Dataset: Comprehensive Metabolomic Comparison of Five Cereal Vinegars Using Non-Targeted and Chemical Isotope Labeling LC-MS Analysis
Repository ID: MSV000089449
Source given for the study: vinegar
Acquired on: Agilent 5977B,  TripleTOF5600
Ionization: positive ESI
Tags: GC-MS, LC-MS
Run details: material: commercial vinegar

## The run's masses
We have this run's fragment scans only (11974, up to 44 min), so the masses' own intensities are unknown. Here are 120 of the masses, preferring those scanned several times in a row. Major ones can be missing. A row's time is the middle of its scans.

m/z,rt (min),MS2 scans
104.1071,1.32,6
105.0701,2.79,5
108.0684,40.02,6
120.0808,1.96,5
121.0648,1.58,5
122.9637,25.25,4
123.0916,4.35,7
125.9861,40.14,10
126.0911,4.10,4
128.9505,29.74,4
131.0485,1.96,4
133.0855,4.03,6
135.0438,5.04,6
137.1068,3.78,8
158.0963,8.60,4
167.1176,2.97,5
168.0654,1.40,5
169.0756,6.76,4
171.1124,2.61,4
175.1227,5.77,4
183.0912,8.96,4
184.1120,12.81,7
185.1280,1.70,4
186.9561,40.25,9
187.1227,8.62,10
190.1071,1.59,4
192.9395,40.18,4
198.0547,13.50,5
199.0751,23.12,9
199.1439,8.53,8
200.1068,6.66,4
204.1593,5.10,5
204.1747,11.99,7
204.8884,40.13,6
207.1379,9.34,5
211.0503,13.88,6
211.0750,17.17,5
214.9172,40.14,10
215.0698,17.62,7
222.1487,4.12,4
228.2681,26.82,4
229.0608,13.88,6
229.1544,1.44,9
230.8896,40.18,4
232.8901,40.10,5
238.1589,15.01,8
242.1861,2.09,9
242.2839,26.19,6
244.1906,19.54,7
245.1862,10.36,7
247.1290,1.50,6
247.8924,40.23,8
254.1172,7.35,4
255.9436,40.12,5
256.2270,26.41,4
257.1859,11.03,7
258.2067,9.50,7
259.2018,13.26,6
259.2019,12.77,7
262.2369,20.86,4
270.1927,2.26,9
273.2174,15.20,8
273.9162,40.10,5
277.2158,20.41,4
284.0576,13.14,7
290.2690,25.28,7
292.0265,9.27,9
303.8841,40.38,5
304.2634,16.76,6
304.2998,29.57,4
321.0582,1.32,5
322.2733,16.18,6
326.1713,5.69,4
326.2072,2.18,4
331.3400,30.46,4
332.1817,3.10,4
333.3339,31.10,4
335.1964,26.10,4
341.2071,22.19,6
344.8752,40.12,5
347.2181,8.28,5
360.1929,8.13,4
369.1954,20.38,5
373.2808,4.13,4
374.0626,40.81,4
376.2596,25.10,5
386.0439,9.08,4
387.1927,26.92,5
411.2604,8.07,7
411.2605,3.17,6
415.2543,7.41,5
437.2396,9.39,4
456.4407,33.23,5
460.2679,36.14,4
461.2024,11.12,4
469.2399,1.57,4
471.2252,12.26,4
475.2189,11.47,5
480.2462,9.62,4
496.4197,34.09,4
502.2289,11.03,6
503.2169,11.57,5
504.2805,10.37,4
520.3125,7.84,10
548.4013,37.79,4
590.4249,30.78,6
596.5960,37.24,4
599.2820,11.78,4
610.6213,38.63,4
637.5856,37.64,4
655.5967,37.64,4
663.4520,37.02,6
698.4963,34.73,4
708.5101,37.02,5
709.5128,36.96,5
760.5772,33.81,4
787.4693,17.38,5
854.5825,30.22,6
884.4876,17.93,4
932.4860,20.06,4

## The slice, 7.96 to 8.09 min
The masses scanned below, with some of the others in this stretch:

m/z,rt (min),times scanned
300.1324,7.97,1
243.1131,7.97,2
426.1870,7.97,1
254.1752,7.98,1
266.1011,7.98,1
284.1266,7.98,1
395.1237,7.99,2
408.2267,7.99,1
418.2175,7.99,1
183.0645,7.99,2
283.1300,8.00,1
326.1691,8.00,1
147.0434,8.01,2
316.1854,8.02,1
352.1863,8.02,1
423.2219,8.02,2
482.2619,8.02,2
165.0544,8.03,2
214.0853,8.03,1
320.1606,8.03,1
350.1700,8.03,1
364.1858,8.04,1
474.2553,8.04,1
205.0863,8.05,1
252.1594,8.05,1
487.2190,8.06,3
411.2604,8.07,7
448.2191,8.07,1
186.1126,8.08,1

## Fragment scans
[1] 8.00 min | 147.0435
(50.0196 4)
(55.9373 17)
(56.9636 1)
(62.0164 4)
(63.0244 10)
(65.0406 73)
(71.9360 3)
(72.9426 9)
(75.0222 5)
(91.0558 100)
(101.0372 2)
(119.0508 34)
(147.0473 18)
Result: Ion formula probably C9H7O2+. This spectrum alone may not be enough to confirm it. Some main peaks are unassigned, so the spectrum may be mixed.

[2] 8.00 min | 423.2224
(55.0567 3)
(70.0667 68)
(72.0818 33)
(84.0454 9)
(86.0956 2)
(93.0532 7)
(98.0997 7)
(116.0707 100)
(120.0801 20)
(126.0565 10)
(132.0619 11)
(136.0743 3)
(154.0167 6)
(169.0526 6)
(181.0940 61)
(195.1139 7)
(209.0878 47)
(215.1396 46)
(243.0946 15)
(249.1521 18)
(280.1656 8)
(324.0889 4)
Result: Small ions: 116.0707 C5H10NO2+, 84.0454 C4H6NO+, 72.0818 C4H10N+. Formula: undetermined. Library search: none.

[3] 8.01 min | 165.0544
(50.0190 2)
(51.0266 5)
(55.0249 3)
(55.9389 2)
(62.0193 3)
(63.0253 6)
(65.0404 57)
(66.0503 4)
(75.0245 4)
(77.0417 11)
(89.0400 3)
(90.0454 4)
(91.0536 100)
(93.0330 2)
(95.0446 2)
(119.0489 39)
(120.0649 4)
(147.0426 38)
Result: Ion formula probably C9H9O3+. This ion alone may not settle the call. Estimated probability 0.88.
Peaks:
119.0489 C8H7O+ loss of CH2O2
91.0536 C7H7+ loss of C2H2O3

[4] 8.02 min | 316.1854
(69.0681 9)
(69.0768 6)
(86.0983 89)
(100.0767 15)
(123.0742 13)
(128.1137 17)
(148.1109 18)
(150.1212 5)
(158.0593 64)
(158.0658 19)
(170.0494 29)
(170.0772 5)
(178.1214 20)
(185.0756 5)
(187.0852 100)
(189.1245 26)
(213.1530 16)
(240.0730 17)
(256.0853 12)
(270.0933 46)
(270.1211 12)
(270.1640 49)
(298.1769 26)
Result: Neutral losses: H2O to 298.1769. Small ions: 100.0767 C5H10NO+. Formula: undetermined. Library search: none.

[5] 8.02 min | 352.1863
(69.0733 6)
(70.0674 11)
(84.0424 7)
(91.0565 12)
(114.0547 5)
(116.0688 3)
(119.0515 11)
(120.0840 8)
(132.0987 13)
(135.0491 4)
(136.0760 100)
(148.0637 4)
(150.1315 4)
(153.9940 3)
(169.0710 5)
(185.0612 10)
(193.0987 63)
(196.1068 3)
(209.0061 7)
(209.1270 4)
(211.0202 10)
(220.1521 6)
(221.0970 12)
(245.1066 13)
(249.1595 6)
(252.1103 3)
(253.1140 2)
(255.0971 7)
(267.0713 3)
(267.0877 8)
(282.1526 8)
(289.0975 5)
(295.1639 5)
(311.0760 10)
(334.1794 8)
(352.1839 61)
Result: Small ions: 114.0547 C5H8NO2+. Tentative formulas, best first: C17H26N3O5+, score 0.49. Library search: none.

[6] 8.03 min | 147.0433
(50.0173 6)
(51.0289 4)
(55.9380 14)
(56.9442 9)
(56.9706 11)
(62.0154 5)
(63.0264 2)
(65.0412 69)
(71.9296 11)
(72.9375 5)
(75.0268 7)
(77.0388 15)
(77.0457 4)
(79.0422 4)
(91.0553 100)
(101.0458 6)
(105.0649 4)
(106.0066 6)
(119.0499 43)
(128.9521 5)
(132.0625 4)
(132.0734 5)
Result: Neutral losses: CO to 119.0499. Small ions: 91.0553 C7H7+, 77.0388 C6H5+. Often a marker: 91.0553 (benzyl or tropylium); isomers are possible. Formula: undetermined. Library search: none.

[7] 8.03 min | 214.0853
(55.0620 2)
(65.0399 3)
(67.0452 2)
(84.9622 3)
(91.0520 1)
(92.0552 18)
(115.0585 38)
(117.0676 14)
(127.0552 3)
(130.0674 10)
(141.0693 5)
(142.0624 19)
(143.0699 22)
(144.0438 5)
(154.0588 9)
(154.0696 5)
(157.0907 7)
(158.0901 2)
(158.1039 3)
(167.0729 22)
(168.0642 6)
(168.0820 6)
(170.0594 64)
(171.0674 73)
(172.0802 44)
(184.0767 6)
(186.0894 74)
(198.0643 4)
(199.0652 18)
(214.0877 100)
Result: Likely formula C13H11NO2 ([M+H]+, ion C13H12NO2+).

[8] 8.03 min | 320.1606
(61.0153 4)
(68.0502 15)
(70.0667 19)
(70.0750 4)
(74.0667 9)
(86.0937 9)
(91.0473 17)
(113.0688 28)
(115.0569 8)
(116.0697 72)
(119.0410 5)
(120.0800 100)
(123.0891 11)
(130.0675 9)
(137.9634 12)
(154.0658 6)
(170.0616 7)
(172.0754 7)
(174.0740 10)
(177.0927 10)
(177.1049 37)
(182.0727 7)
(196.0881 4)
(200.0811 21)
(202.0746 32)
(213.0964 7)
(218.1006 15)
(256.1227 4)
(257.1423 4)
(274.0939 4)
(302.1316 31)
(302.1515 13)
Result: Likely formula C16H21N3O4 ([M+H]+, ion C16H22N3O4+). Estimated probability 0.78.
Peaks:
302.1515 C16H20N3O3+ loss of H2O
202.0746 C11H10N2O2+•
200.0811 C11H10N3O+
172.0754 C11H10NO+
154.0658 C11H8N+
120.0800 C8H10N+
116.0697 C5H10NO2+
68.0502 C4H6N+

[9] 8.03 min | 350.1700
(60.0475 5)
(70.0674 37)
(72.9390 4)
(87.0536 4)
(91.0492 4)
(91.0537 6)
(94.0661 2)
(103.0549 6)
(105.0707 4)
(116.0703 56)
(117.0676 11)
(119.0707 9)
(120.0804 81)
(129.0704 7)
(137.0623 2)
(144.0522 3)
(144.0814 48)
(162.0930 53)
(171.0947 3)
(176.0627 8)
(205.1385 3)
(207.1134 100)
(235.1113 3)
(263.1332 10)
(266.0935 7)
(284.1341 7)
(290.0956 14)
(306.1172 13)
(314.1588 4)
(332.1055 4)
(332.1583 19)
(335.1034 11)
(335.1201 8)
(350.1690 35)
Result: [M+H]+ of C17H23N3O5; a weak lead is Ser-Phe-Pro, NC(CO)C(=O)NC(Cc1ccccc1)C(=O)N1CCCC1C(=O)O or something close to it. Estimated probability 0.52. Class: Carboxylic acids and derivatives.
Peaks:
350.1690 C17H24N3O5+ (precursor)
266.0935 C15H12N3O2+
207.1134 C11H15N2O2+
144.0814 C10H10N+
129.0704 C10H9+
120.0804 C8H10N+
119.0707 C5H11O3+
116.0703 C5H10NO2+
105.0707 C8H9+
103.0549 C8H7+
91.0537 C7H7+
Possible structures for C17H23N3O5 [M+H]+ (probability):
0.27 Ser-Phe-Pro, NC(CO)C(=O)NC(Cc1ccccc1)C(=O)N1CCCC1C(=O)O
0.73 other

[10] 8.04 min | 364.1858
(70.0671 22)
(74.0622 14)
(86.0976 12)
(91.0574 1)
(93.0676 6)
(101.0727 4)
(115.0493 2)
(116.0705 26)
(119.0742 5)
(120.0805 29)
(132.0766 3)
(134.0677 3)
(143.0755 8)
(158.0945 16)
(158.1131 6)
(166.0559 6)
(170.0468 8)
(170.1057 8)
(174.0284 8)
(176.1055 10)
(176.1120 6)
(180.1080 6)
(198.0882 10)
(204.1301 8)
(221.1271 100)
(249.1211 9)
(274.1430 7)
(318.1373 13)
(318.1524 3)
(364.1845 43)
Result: Ion formula probably C18H26N3O5+. Estimated probability 0.57.
Peaks:
364.1845 C18H26N3O5+ (precursor)
274.1430 C16H20NO3+ loss of C2H6N2O2
198.0882 C8H12N3O3+
120.0805 C8H10N+
116.0705 C5H10NO2+
86.0976 C5H12N+
Possible structures for C18H25N3O5 [M+H]+ (probability):
0.18 Thr-Phe-Pro, CC(O)C(N)C(=O)NC(Cc1ccccc1)C(=O)N1CCCC1C(=O)O
0.06 Phe-Thr-Pro, CC(O)C(NC(=O)C(N)Cc1ccccc1)C(=O)N1CCCC1C(=O)O
0.76 other

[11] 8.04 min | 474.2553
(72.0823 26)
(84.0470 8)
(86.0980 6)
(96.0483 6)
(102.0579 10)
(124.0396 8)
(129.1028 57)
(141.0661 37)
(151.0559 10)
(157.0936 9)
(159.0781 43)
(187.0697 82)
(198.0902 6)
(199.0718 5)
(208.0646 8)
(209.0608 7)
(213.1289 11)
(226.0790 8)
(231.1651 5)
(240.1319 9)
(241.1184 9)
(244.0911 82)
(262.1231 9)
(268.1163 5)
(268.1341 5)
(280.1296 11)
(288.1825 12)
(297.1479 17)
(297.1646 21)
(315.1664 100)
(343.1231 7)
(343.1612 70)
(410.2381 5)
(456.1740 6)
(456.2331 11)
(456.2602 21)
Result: Likely formula C20H35N5O8 ([M+H]+, ion C20H36N5O8+). Estimated probability 0.97.
Peaks:
343.1612 C14H23N4O6+
343.1231 C13H19N4O7+
315.1664 C13H23N4O5+
288.1825 C14H26NO5+
280.1296 C13H18N3O4+
268.1341 C17H18NO2+
241.1184 C11H17N2O4+
213.1289 C15H17O+
209.0608 C14H9O2+
199.0718 C8H11N2O4+
187.0697 C5H9N5O3+•
141.0661 C6H9N2O2+
129.1028 C6H13N2O+
124.0396 C6H6NO2+

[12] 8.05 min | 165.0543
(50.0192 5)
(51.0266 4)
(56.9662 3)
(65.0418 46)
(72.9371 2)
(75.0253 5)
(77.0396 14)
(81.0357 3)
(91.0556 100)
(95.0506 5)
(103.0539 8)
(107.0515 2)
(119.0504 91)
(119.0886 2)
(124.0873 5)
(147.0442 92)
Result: Ion formula probably C9H9O3+. This spectrum alone may not be enough to confirm it. Estimated probability 0.60.
Peaks:
147.0442 C9H7O2+ loss of H2O
119.0504 C8H7O+ loss of CH2O2
103.0539 C8H7+ loss of CH2O3
77.0396 C6H5+ loss of C3H4O3

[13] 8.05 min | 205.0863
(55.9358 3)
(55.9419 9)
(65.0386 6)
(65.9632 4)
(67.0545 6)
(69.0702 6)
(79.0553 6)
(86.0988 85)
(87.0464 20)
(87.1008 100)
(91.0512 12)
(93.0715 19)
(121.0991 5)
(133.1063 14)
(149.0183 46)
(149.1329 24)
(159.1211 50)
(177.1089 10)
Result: Small ions: 79.0553 C6H7+, 69.0702 C5H9+, 67.0545 C5H7+, 65.0386 C5H5+. Formula: undetermined. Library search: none.

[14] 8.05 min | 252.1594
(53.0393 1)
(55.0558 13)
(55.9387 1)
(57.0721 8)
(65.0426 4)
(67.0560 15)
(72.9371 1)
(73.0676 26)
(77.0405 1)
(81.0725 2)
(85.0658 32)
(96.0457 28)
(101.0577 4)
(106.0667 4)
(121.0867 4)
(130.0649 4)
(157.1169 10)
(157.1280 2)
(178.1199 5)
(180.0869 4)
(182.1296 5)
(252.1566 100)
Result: Small ions: 121.0867 C5H13O3+, 96.0457 C5H6NO+, 85.0658 C5H9O+. Formula: undetermined. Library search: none.

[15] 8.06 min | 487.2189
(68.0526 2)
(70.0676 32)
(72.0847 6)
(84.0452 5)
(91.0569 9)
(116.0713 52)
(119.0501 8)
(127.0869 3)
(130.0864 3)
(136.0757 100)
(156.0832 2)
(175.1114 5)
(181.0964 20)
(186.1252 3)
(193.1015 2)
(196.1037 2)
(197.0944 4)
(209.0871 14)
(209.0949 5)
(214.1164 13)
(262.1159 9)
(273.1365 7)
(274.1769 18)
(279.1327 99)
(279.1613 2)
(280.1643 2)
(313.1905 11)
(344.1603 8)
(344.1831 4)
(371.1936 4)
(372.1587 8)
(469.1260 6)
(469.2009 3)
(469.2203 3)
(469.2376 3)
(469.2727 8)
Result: Likely formula C24H30N4O7 ([M+H]+, ion C24H31N4O7+). Estimated probability 0.97.
Peaks:
344.1603 C18H22N3O4+
313.1905 C19H25N2O2+
279.1327 C14H19N2O4+
274.1769 C12H24N3O4+
209.0871 C5H13N4O5+
181.0964 C9H13N2O2+
175.1114 C12H15O+
136.0757 C8H10NO+
119.0501 C8H7O+
116.0713 C5H10NO2+
84.0452 C4H6NO+
Possible structures for C24H30N4O7 [M+H]+ (probability):
0.14 O=C1CCC(C(=O)N2CCCC2C(=O)NC(Cc2ccc(O)cc2)C(=O)N2CCCC2C(=O)O)N1 (in silico)
0.86 other

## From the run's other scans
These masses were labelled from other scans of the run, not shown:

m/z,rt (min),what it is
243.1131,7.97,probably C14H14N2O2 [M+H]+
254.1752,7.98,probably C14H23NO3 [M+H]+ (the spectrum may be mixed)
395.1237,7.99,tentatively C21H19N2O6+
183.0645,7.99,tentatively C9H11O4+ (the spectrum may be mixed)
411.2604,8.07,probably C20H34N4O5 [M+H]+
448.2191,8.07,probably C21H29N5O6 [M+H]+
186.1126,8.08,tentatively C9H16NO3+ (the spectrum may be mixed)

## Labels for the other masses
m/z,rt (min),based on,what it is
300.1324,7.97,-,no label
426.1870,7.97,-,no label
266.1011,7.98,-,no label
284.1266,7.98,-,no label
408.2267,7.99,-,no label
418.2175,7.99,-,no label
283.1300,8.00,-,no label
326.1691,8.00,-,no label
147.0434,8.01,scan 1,tentatively C9H7O2+ (the spectrum may be mixed)
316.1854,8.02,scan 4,no label
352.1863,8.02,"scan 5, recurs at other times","no label (perhaps background, or a peak's tail)"
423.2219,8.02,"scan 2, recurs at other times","no label (perhaps background, or a peak's tail)"
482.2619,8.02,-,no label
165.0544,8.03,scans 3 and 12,tentatively C9H9O3+
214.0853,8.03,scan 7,probably C13H11NO2 [M+H]+
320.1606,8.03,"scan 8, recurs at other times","probably C16H21N3O4 [M+H]+ (perhaps background, or a peak's tail)"
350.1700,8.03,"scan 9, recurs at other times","tentatively Ser-Phe-Pro or an isomer, C17H23N3O5 [M+H]+ (perhaps background, or a peak's tail)"
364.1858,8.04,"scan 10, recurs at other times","tentatively C18H26N3O5+ (perhaps background, or a peak's tail)"
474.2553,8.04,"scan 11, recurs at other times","probably C20H35N5O8 [M+H]+ (perhaps background, or a peak's tail)"
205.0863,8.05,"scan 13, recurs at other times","no label (perhaps background, or a peak's tail)"
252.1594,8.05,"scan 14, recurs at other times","no label (perhaps background, or a peak's tail)"
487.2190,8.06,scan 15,probably C24H30N4O7 [M+H]+